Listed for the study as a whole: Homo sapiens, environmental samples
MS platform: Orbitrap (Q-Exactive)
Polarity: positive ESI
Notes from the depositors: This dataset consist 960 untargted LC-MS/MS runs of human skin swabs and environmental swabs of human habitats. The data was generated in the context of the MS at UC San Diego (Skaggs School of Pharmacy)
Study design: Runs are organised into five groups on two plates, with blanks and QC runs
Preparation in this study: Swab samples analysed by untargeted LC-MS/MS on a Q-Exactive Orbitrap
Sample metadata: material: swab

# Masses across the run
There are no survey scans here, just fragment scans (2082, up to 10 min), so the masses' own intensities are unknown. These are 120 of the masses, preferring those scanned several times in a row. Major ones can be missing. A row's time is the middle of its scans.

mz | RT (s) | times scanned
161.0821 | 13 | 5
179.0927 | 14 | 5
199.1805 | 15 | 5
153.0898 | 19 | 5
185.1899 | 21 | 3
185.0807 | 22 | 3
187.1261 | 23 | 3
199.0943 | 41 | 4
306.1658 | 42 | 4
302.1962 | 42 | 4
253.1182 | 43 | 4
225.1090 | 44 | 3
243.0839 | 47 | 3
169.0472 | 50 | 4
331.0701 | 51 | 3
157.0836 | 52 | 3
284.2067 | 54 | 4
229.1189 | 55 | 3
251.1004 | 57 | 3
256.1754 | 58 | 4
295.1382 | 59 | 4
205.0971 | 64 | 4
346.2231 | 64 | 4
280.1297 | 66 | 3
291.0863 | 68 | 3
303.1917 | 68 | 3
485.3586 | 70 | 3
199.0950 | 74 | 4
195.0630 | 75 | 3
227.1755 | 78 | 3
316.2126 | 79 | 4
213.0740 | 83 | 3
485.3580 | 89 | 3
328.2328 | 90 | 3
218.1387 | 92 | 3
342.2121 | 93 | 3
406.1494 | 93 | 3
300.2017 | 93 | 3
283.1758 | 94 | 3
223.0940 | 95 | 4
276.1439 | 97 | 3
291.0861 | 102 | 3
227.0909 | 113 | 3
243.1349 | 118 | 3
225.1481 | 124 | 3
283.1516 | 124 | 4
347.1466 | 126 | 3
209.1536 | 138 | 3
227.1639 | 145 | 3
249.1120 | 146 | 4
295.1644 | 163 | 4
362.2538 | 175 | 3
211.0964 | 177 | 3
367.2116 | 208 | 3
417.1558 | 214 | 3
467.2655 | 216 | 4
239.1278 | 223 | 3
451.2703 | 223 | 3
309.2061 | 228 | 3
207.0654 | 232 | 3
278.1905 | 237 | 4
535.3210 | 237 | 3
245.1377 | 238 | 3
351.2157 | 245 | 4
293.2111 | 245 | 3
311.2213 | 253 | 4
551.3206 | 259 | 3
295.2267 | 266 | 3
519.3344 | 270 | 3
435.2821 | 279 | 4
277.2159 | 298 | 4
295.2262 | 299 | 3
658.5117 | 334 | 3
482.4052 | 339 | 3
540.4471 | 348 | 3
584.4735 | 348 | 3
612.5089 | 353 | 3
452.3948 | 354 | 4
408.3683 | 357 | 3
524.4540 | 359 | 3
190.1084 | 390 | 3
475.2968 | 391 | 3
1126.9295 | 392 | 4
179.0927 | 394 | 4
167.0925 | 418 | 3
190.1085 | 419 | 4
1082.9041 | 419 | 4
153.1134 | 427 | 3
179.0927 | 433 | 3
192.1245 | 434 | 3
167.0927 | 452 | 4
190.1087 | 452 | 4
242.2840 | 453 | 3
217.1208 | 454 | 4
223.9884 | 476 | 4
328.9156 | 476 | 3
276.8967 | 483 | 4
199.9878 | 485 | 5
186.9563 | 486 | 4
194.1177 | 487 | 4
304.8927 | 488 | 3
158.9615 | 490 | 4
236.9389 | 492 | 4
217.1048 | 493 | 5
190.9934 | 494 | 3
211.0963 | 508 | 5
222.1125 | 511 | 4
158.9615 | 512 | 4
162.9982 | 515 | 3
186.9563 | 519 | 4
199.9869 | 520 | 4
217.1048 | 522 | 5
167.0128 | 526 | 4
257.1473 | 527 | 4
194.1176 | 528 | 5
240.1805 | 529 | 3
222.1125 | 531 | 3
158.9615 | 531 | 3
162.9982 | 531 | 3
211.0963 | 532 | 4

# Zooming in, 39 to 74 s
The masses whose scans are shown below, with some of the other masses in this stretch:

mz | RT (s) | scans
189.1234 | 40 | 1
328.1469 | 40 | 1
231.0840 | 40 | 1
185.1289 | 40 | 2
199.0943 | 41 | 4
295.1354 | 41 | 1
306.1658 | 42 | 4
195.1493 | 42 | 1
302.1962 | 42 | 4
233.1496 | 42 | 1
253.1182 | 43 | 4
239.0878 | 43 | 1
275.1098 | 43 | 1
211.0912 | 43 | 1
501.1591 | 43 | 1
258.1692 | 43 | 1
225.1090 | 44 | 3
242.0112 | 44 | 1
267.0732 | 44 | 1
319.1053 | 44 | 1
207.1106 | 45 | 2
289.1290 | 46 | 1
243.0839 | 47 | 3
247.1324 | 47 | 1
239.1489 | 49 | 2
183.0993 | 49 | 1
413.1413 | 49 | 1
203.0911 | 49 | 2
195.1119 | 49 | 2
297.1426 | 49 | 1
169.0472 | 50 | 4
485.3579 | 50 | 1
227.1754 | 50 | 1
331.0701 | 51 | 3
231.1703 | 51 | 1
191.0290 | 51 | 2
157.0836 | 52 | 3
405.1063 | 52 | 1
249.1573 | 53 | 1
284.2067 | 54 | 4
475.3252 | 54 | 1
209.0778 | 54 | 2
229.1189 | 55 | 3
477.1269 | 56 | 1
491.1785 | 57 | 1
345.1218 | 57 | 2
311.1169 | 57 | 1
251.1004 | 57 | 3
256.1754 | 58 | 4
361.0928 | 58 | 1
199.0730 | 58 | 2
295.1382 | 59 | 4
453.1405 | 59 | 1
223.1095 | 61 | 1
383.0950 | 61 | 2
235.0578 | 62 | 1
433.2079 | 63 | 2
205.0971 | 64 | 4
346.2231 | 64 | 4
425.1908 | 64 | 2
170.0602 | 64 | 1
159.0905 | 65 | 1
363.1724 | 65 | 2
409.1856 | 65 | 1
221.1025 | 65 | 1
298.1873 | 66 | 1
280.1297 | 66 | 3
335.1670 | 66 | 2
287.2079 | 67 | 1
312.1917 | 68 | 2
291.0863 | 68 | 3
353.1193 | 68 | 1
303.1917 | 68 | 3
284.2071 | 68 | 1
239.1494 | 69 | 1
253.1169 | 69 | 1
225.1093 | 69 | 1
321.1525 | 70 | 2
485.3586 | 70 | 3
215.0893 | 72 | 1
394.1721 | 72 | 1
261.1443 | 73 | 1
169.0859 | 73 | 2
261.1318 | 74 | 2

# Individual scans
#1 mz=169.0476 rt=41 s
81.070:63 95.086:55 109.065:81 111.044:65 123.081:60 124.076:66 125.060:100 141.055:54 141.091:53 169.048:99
No annotation.

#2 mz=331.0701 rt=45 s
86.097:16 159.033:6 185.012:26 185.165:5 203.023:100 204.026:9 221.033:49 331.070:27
Losses from the precursor: C6H10O4 to 185.012. Low-mass fragments fit 86.097 C5H12N+. Often a marker: 86.097 (leucine or isoleucine immonium); isomers are possible.

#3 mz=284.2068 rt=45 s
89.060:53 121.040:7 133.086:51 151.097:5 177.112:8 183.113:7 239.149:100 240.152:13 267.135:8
[M+NH4]+ of C12H26O6; best candidate, uncertain: 3,6,9,12,15-Pentaoxaheptadecan-1-ol, CCOCCOCCOCCOCCOCCO. (p = 0.54). Likely class: Organooxygen compounds.
Peaks:
- 89.060 = C4H9O2+
- 133.086 = C6H13O3+
- 151.097 = C6H15O4+ (C6H15NO2 lost)
- 239.149 = C10H23O6+ (C2H7N lost)
Candidates for C12H26O6 [M+NH4]+, with the chance of each:
- 3,6,9,12,15-Pentaoxaheptadecan-1-ol, CCOCCOCCOCCOCCOCCO: 0.54
- other: 0.46

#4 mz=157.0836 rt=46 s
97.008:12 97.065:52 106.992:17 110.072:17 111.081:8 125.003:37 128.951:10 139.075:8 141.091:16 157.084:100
Tentative composition C6H14NaO3+. This spectrum alone may not be enough to confirm it.

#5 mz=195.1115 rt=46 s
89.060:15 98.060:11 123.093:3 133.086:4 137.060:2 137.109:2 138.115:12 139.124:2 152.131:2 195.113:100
Possibly a dimer of the ion at 98.060. Low-mass fragments fit 139.124 C8H15N2+, 137.060 C8H9O2+, 133.086 C6H13O3+, 98.060 C5H8NO+, 89.060 C4H9O2+. Often a marker: 133.086 (polyethylene glycol unit), 89.060 (polyethylene glycol unit); isomers are possible.

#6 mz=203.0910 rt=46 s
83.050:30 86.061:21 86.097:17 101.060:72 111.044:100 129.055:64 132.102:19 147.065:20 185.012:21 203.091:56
Low-mass fragments fit 129.055 C6H9O3+, 111.044 C6H7O2+, 101.060 C5H9O2+, 86.061 C4H8NO+, 83.050 C5H7O+.

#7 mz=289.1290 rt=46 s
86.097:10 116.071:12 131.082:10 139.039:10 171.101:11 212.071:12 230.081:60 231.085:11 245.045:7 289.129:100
Tentative composition C14H17N4O3+. This scan alone may not settle the call. (p = 0.77).
Peaks:
- 86.097 = C5H12N+
- 116.071 = C5H10NO2+ (C9H7N3O lost)
- 131.082 = C5H11N2O2+ (C9H6N2O lost)
- 139.039 = C7H7O3+ (C7H10N4 lost)
- 212.071 = C13H10NO2+ (CH7N3O lost)
- 230.081 = C13H12NO3+ (CH5N3 lost)
- 289.129 = precursor

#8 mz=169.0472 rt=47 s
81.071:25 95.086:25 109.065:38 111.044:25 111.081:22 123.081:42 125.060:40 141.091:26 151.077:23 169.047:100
No confident match or formula.

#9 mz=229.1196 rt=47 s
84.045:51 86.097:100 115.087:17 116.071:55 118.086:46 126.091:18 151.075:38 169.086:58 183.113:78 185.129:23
Low-mass fragments fit 126.091 C7H12NO+, 118.086 C5H12NO2+, 116.071 C5H10NO2+, 115.087 C5H11N2O+, 86.097 C5H12N+, 84.045 C4H6NO+. Often a marker: 86.097 (leucine or isoleucine immonium), 84.045 (glutamate or glutamine fragment); isomers are possible.

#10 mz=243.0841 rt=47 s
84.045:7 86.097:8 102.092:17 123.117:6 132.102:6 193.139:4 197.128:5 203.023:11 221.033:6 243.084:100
Low-mass fragments fit 84.045 C4H6NO+. Often a marker: 84.045 (glutamate or glutamine fragment); isomers are possible.

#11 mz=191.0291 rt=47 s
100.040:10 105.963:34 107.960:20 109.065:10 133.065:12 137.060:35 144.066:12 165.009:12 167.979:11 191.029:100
Not annotated.

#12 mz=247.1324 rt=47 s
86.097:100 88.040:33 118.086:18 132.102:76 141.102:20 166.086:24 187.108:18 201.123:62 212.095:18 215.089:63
Losses from the precursor: H2O + NH3 to 212.095. Low-mass fragments fit 141.102 C7H13N2O+, 86.097 C5H12N+. Often a marker: 86.097 (leucine or isoleucine immonium); isomers are possible.

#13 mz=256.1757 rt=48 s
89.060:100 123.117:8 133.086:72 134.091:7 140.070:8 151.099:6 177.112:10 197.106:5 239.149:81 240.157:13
[M+NH4]+ of C10H22O6, probably pentaethylene glycol, OCCOCCOCCOCCOCCO. (p = 0.88).
Peaks:
- 89.060 = C4H9O2+ from *CCOCCO
- 123.117 = C9H15+
- 133.086 = C6H13O3+ from *CCOCCOCCO
- 177.112 = C8H17O4+ from *CCOCCOCCOCCO
- 239.149 = C10H23O6+ (NH3 lost)
Candidates for C10H22O6 [M+NH4]+, with the chance of each:
- pentaethylene glycol, OCCOCCOCCOCCOCCO: 0.88
- other: 0.12

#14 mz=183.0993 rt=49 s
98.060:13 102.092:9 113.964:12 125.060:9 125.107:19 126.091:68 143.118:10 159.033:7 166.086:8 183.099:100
Composition C6H11N6O+; not identified further.

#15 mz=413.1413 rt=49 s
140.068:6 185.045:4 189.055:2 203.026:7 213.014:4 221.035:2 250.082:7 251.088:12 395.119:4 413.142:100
C17H26NaO10+; most likely C17H26O10 as [M+Na]+. No structure assigned.

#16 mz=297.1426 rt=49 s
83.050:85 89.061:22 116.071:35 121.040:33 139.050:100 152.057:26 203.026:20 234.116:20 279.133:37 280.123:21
Losses from the precursor: H2O to 279.133. Low-mass fragments fit 139.050 C6H7N2O2+, 116.071 C5H10NO2+, 83.050 C5H7O+.

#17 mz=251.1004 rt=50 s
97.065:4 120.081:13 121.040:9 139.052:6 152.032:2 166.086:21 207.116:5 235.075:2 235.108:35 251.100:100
C10H16N2NaO4+; most likely C10H16N2O4 as [M+Na]+. No structure assigned. This ion alone may not settle the call. (p = 0.73).
Peaks:
- 97.065 = C6H9O+ (C4H7N2NaO3 lost)
- 120.081 = C8H10N+ (C2H6NNaO4 lost)
- 121.040 = C6H5N2O+
- 152.032 = C5H7NNaO3+ (C5H9NO lost)
- 166.086 = C9H12NO2+ (CH4NNaO2 lost)
- 251.100 = precursor

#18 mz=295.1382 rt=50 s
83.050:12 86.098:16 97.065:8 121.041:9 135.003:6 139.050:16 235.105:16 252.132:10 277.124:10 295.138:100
Low-mass fragments fit 139.050 C6H7N2O2+, 97.065 C6H9O+, 83.050 C5H7O+.

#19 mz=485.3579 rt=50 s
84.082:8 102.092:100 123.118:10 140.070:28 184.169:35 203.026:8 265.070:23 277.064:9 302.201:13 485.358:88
[M+H]+ of C26H48N2O6; best candidate, uncertain: CC1(C)CC(OC(=O)CCC(=O)OC2CC(C)(C)N(CCO)C(C)(C)C2)CC(C)(C)N1CCO. (p = 0.66).
Peaks:
- 102.092 = C5H12NO+
- 140.070 = C7H10NO2+
- 184.169 = C11H22NO+
- 485.358 = precursor
Candidates for C26H48N2O6 [M+H]+, with the chance of each:
- CC1(C)CC(OC(=O)CCC(=O)OC2CC(C)(C)N(CCO)C(C)(C)C2)CC(C)(C)N1CCO: 0.66
- CCON1C(C)(C)CC(OC(=O)CCC(=O)OC2CC(C)(C)N(OCC)C(C)(C)C2)CC1(C)C: 0.04
- other: 0.30

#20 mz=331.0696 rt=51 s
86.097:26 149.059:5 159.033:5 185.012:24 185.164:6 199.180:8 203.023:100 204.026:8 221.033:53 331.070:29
Losses from the precursor: C6H10O4 to 185.012. Low-mass fragments fit 86.097 C5H12N+. Often a marker: 86.097 (leucine or isoleucine immonium); isomers are possible.

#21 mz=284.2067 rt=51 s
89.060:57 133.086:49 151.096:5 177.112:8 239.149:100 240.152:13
[M+NH4]+ of C12H26O6; best candidate, uncertain: 3,6,9,12,15-Pentaoxaheptadecan-1-ol, CCOCCOCCOCCOCCOCCO. (p = 0.55).
Peaks:
- 89.060 = C4H9O2+
- 133.086 = C6H13O3+
- 151.096 = C6H15O4+ (C6H15NO2 lost)
- 239.149 = C10H23O6+ (C2H7N lost)
Candidates for C12H26O6 [M+NH4]+, with the chance of each:
- 3,6,9,12,15-Pentaoxaheptadecan-1-ol, CCOCCOCCOCCOCCOCCO: 0.55
- other: 0.45

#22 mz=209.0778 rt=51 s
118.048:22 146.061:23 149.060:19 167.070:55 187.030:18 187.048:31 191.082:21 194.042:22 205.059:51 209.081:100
Unknown.

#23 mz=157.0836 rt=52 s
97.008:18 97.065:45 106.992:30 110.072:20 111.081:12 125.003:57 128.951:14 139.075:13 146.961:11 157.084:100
Tentative composition C6H14NaO3+. This spectrum alone may not be enough to confirm it.

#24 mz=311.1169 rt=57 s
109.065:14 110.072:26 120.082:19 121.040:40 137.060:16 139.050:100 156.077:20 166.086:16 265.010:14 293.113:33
Low-mass fragments fit 156.077 C6H10N3O2+, 139.050 C6H7N2O2+, 110.072 C5H8N3+, 109.065 C7H9O+. Often a marker: 110.072 (histidine immonium); isomers are possible.

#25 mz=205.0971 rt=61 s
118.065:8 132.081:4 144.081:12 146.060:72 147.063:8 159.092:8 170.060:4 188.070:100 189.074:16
Tryptophan, C11H12N2O2, [M+H]+, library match (level 2). SMILES c1(CC(N)C(=O)O)c[nH]c2ccccc12 The spectrum does not separate it from O=C(O)CNCc1c[nH]c2ccccc12.
Peaks:
- 118.065 = C8H8N+ (C3H5NO2 lost)
- 132.081 = C9H10N+ (C2H3NO2 lost)
- 144.081 = C10H10N+ (CH3NO2 lost)
- 146.060 = C9H8NO+ (C2H5NO lost)
- 159.092 = C10H11N2+ (CH2O2 lost)
- 170.060 = C11H8NO+ (H2O + NH3 lost)
- 188.070 = C11H10NO2+ (NH3 lost)

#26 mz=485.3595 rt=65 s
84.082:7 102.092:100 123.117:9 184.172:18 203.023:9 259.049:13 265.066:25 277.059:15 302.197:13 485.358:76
[M+H]+ of C26H48N2O6; best candidate, uncertain: CC1(C)CC(OC(=O)CCC(=O)OC2CC(C)(C)N(CCO)C(C)(C)C2)CC(C)(C)N1CCO. (p = 0.68).
Peaks:
- 102.092 = C5H12NO+
- 123.117 = C9H15+
- 302.197 = C15H28NO5+ (C11H21NO lost)
- 485.358 = precursor
Candidates for C26H48N2O6 [M+H]+, with the chance of each:
- CC1(C)CC(OC(=O)CCC(=O)OC2CC(C)(C)N(CCO)C(C)(C)C2)CC(C)(C)N1CCO: 0.68
- CCON1C(C)(C)CC(OC(=O)CCC(=O)OC2CC(C)(C)N(OCC)C(C)(C)C2)CC1(C)C: 0.04
- other: 0.28

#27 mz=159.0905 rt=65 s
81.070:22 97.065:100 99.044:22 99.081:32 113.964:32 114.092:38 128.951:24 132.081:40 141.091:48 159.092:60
Losses from the precursor: HCN to 132.081. Low-mass fragments fit 132.081 C9H10N+, 114.092 C6H12NO+, 99.081 C6H11O+, 99.044 C5H7O2+, 97.065 C6H9O+, 81.070 C6H9+.

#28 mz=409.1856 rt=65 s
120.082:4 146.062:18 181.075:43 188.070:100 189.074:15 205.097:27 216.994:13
Elutes with scan 25, and together they fit one molecule, C11H12N2O2, as [M+H]+ there and [2M+H]+ here. [2M+H]+ of C11H12N2O2; best candidate, uncertain: Tryptophan, NC(Cc1c[nH]c2ccccc12)C(=O)O. This ion alone may not settle the call. (p = 0.51).
Peaks:
- 181.075 = C9H11NO3+•
- 188.070 = C11H10NO2+
- 205.097 = C11H13N2O2+

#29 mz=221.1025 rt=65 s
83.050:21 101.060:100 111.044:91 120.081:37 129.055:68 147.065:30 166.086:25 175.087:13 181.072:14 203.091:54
Losses from the precursor: H2O to 203.091. Tentative formulas, best first: C9H17O6+, score 0.84. If right, neutral C9H16O6, [M+H]+. If C9H17O6+: fragment formulas: 203.091 C9H15O5+, 181.072 C6H13O6+, 147.065 C6H11O4+, 129.055 C6H9O3+, 111.044 C6H7O2+, 101.060 C5H9O2+, 83.050 C5H7O+.

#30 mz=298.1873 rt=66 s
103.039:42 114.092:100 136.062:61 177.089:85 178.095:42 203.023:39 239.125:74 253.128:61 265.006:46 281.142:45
Low-mass fragments fit 136.062 C5H6N5+, 114.092 C6H12NO+. Often a marker: 136.062 (protonated adenine); isomers are possible.

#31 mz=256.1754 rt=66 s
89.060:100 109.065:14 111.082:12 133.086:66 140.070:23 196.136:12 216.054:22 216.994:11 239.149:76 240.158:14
Composition C10H26NO6+; not identified further. This ion alone may not settle the call. (p = 0.94).
Peaks:
- 89.060 = C4H9O2+
- 109.065 = C7H9O+
- 133.086 = C6H13O3+
- 239.149 = C10H23O6+ (NH3 lost)

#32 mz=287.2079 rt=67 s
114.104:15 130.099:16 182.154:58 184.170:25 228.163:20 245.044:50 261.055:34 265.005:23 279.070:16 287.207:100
No confident match or formula.

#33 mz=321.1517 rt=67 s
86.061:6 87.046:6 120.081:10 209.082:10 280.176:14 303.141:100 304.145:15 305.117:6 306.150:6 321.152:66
Losses from the precursor: H2O to 303.141. Low-mass fragments fit 120.081 C8H10N+, 86.061 C4H8NO+.

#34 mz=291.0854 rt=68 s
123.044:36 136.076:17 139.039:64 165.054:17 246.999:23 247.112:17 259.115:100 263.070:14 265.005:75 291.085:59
Tentative composition C15H15O6+. This scan alone may not settle the call. Some main peaks are unassigned, so the spectrum may be mixed.

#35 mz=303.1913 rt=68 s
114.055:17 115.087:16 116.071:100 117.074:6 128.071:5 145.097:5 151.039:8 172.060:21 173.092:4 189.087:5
C14H27N2O5+; most likely C14H26N2O5 as [M+H]+. No structure assigned. (p = 0.96).
Peaks:
- 114.055 = C5H8NO2+ (C9H19NO3 lost)
- 115.087 = C5H11N2O+ (C9H16O4 lost)
- 116.071 = C5H10NO2+ (C9H17NO3 lost)
- 128.071 = C6H10NO2+ (C8H17NO3 lost)
- 145.097 = C6H13N2O2+ (C8H14O3 lost)
- 151.039 = C8H7O3+
- 172.060 = C7H10NO4+ (C7H17NO lost)
- 173.092 = C7H13N2O3+ (C7H14O2 lost)
- 189.087 = C7H13N2O4+ (C7H14O lost)
Candidates for C14H26N2O5 [M+H]+, with the chance of each:
- 9-[[(1S)-4-amino-1-carboxybutyl]amino]-9-oxononanoic acid, NCCCC(NC(=O)CCCCCCCC(=O)O)C(=O)O: 0.29
- other: 0.71

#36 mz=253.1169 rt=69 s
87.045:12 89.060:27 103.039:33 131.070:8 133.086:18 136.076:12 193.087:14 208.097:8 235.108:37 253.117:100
Losses from the precursor: H2O to 235.108, CH3NO to 208.097. Low-mass fragments fit 136.076 C8H10NO+, 133.086 C6H13O3+, 131.070 C6H11O3+, 103.039 C4H7O3+, 89.060 C4H9O2+, 87.045 C4H7O2+. Often a marker: 136.076 (tyrosine immonium), 133.086 (polyethylene glycol unit), 89.060 (polyethylene glycol unit); isomers are possible.

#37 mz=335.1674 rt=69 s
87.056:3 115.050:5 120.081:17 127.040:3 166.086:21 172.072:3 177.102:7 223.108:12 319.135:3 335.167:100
Low-mass fragments fit 172.072 C6H10N3O3+, 120.081 C8H10N+, 115.050 C4H7N2O2+, 87.056 C3H7N2O+. Often a marker: 120.081 (phenylalanine immonium); isomers are possible.

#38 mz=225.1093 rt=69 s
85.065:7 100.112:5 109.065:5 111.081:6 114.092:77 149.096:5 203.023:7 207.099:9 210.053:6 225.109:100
Tentative composition C10H18NaO4+.

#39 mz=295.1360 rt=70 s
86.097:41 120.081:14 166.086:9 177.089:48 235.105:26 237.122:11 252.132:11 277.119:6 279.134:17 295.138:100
Losses from the precursor: HNCO to 252.132. Low-mass fragments fit 86.097 C5H12N+. Often a marker: 86.097 (leucine or isoleucine immonium); isomers are possible.

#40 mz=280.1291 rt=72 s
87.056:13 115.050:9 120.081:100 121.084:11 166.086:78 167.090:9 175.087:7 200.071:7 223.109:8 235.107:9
[M+H]+ of C13H17N3O4; probably Gly-Gly-Phe, NCC(=O)NCC(=O)NC(Cc1ccccc1)C(=O)O or a near isomer. (p = 0.72).
Peaks:
- 87.056 = C3H7N2O+ (C10H11NO3 lost)
- 115.050 = C4H7N2O2+ (C9H11NO2 lost)
- 120.081 = C8H10N+ (C5H8N2O4 lost)
- 166.086 = C9H12NO2+ (C4H6N2O2 lost)
- 175.087 = C10H11N2O+ (C3H7NO3 lost)
- 200.071 = C12H10NO2+
- 223.109 = C11H15N2O3+ (C2H3NO lost)
- 235.107 = C12H15N2O3+ (CH3NO lost)

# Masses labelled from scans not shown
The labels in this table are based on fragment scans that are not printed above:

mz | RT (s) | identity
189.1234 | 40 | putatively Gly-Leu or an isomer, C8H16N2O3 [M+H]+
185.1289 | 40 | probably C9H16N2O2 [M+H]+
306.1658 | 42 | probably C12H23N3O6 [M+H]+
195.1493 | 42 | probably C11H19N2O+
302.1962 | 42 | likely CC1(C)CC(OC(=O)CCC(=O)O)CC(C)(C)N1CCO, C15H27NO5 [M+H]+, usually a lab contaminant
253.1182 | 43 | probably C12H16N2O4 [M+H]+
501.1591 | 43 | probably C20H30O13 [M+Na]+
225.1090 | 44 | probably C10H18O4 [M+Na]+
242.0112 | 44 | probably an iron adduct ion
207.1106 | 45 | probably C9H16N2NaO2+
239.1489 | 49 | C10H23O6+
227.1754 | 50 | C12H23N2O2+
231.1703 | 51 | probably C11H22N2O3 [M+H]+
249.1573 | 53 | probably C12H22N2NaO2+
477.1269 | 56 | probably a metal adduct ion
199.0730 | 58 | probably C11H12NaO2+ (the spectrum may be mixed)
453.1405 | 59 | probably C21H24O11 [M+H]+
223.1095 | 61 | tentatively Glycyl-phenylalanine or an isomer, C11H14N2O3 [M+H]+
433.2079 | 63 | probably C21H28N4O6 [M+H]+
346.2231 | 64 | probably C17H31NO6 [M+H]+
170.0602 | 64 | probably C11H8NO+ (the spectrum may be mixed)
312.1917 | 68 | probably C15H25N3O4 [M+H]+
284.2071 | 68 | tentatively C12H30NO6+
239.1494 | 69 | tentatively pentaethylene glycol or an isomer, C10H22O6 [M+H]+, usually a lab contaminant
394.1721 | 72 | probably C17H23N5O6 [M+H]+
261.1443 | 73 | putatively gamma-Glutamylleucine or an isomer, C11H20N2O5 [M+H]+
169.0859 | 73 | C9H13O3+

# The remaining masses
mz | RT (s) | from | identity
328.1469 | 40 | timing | probably [M+Na]+ of the molecule that gives 306.1658 (C12H23N3O6)
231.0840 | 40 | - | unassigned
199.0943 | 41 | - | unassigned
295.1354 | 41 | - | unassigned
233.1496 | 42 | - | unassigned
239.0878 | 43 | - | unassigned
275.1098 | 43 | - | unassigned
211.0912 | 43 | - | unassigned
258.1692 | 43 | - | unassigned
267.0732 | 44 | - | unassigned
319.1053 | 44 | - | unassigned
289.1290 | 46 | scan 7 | tentatively C14H17N4O3+
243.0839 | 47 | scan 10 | unassigned
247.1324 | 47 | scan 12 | unassigned
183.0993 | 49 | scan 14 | probably C6H11N6O+
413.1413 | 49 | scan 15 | probably C17H26O10 [M+Na]+
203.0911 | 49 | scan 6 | unassigned
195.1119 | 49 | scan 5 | unassigned
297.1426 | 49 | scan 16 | unassigned
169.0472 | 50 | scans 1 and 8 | unassigned
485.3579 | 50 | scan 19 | tentatively CC1(C)CC(OC(=O)CCC(=O)OC2CC(C)(C)N(CCO)C(C)(C)C2)CC(C)(C)N1CCO, C26H48N2O6 [M+H]+, usually a lab contaminant
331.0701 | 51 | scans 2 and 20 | unassigned
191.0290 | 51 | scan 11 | unassigned
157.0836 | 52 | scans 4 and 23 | tentatively C6H14NaO3+
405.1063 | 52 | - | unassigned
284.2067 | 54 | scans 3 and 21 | tentatively 3,6,9,12,15-Pentaoxaheptadecan-1-ol, C12H26O6 [M+NH4]+, usually a lab contaminant
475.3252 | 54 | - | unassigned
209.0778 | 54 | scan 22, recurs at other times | unassigned (perhaps background, or a peak's tail)
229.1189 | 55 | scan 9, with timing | probably [M+H]+ of the molecule that gives 251.1004 (C10H16N2O4)
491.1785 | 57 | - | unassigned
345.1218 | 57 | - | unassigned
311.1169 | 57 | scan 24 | unassigned
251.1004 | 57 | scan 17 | probably C10H16N2O4 [M+Na]+
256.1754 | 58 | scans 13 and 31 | likely pentaethylene glycol, C10H22O6 [M+NH4]+, usually a lab contaminant
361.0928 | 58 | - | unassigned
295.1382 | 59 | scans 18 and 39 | unassigned
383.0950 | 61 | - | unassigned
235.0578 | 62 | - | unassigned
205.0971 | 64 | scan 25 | putatively Tryptophan or an isomer, C11H12N2O2 [M+H]+
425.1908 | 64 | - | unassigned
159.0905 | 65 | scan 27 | unassigned
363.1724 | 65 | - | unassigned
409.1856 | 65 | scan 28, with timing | probably [2M+H]+ of the molecule that gives 205.0971 (putatively Tryptophan or an isomer)
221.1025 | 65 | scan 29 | unassigned
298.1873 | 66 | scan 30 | unassigned
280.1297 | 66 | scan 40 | likely Gly-Gly-Phe or an isomer, C13H17N3O4 [M+H]+
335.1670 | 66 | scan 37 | unassigned
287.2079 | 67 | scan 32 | unassigned
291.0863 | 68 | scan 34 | tentatively C15H15O6+ (the spectrum may be mixed)
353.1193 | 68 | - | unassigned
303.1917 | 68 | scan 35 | probably C14H26N2O5 [M+H]+
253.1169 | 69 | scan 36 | unassigned
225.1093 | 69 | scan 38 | tentatively C10H18NaO4+
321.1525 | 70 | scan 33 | unassigned
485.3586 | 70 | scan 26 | tentatively CC1(C)CC(OC(=O)CCC(=O)OC2CC(C)(C)N(CCO)C(C)(C)C2)CC(C)(C)N1CCO, C26H48N2O6 [M+H]+, usually a lab contaminant
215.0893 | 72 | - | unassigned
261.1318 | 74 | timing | probably [M+Na]+ of the molecule that gives 239.1494 (tentatively pentaethylene glycol or an isomer), usually a lab contaminant

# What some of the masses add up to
- At 42 s, 2 masses probably come from one molecule, C12H23N3O6: 306.1658 [M+H]+ and 328.1469 [M+Na]+.
- At 57 s, 2 masses probably come from one molecule, C10H16N2O4: 251.1004 [M+Na]+ and 229.1189 [M+H]+.
- At 64 s, 2 masses probably come from one molecule, putatively Tryptophan or an isomer (C11H12N2O2): 205.0971 [M+H]+ and 409.1856 [2M+H]+.
- At 69 s, 2 masses probably come from one molecule, tentatively pentaethylene glycol or an isomer (C10H22O6), usually a lab contaminant: 239.1494 [M+H]+ and 261.1318 [M+Na]+.